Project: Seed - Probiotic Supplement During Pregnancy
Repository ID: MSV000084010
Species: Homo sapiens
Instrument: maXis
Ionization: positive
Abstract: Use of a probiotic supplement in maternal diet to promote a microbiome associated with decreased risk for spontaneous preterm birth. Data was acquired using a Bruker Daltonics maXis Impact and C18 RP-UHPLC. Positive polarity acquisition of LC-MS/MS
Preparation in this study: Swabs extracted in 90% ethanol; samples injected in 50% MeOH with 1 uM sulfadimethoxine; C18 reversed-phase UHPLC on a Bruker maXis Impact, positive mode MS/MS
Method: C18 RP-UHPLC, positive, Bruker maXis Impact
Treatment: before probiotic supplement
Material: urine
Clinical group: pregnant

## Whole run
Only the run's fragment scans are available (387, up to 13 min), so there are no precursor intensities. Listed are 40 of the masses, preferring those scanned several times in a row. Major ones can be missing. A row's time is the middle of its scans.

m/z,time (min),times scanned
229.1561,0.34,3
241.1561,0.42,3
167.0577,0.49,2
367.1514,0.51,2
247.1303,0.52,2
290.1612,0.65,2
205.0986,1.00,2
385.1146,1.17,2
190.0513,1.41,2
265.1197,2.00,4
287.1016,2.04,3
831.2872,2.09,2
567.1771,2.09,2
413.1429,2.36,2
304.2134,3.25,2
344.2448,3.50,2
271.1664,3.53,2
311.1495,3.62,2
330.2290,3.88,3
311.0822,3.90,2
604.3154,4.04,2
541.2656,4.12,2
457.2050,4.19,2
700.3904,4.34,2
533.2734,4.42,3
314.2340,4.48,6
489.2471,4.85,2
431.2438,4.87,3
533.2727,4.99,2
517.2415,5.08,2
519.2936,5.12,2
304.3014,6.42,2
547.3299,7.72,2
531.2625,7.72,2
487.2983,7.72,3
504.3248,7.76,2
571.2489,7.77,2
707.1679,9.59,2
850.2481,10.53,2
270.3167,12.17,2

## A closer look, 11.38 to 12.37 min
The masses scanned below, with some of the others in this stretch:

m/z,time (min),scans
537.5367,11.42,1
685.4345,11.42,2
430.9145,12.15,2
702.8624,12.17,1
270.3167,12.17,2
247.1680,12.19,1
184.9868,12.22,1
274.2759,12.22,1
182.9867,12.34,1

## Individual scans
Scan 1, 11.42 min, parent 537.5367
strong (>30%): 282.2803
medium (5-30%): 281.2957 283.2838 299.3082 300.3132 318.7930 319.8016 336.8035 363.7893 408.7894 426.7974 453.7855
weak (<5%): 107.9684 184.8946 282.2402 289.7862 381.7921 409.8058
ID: Tentatively N-[2-(hexadecanoylamino)ethyl]hexadecanamide, CCCCCCCCCCCCCCCC(=O)NCCNC(=O)CCCCCCCCCCCCCCC or a related isomer (C34H68N2O2, [M+H]+). Likely class: Fatty Acyls.
Peak assignments:
- m/z 281.2957 C18H37N2+
- m/z 282.2803 C18H36NO+
- m/z 299.3082 C18H39N2O+

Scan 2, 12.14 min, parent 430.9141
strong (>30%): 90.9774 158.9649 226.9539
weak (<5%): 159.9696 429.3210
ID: Likely salt cluster ion.

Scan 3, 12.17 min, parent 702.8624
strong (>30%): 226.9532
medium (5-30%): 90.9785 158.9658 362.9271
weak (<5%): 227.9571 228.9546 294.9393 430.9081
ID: Likely salt cluster ion.

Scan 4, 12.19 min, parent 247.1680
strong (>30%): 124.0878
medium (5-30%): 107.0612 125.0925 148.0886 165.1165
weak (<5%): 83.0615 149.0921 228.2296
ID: Best ion formula, uncertain: C12H19N6+.
Peak assignments:
- m/z 107.0612 C6H7N2+
- m/z 124.0878 C6H10N3+
- m/z 148.0886 C8H10N3+ loss of C4H9N3

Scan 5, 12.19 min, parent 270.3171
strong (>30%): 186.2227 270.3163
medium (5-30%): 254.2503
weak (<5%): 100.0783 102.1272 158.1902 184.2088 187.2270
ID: Ion formula C18H40N+; adduct and structure open. Likely class: Organonitrogen compounds. This scan alone may not settle the call.
Peak assignments:
- m/z 184.2088 C12H26N+ loss of C6H14
- m/z 186.2227 C12H28N+ loss of C6H12
- m/z 270.3163 precursor

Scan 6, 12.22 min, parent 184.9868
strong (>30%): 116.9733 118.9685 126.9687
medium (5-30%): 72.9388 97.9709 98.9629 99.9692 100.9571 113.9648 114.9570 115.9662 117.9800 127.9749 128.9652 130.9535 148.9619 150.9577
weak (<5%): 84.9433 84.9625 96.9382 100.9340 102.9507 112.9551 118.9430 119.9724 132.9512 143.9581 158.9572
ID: Likely inorganic or metal-containing ion.

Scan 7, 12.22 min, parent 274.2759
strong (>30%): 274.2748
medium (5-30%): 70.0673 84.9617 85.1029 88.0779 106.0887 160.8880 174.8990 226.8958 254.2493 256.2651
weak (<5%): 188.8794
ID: Ion formula C16H36NO2+; adduct and structure open. This scan alone may not settle the call.

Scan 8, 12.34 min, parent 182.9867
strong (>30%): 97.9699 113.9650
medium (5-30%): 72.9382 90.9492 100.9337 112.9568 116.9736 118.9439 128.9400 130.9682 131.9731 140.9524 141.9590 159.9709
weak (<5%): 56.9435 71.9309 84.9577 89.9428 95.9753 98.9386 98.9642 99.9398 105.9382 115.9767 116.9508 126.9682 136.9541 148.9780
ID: Likely inorganic or metal-containing ion.

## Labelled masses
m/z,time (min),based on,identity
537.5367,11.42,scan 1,"tentatively N-[2-(hexadecanoylamino)ethyl]hexadecanamide or an isomer, C34H68N2O2 [M+H]+, usually a lab contaminant"
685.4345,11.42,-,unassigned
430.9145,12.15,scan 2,probably a salt cluster ion
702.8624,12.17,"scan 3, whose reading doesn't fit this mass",unassigned
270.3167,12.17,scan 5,probably C18H40N+
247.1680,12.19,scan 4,tentatively C12H19N6+
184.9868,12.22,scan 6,probably an inorganic or metal-containing ion
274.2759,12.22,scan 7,probably C16H36NO2+
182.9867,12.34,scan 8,probably an inorganic or metal-containing ion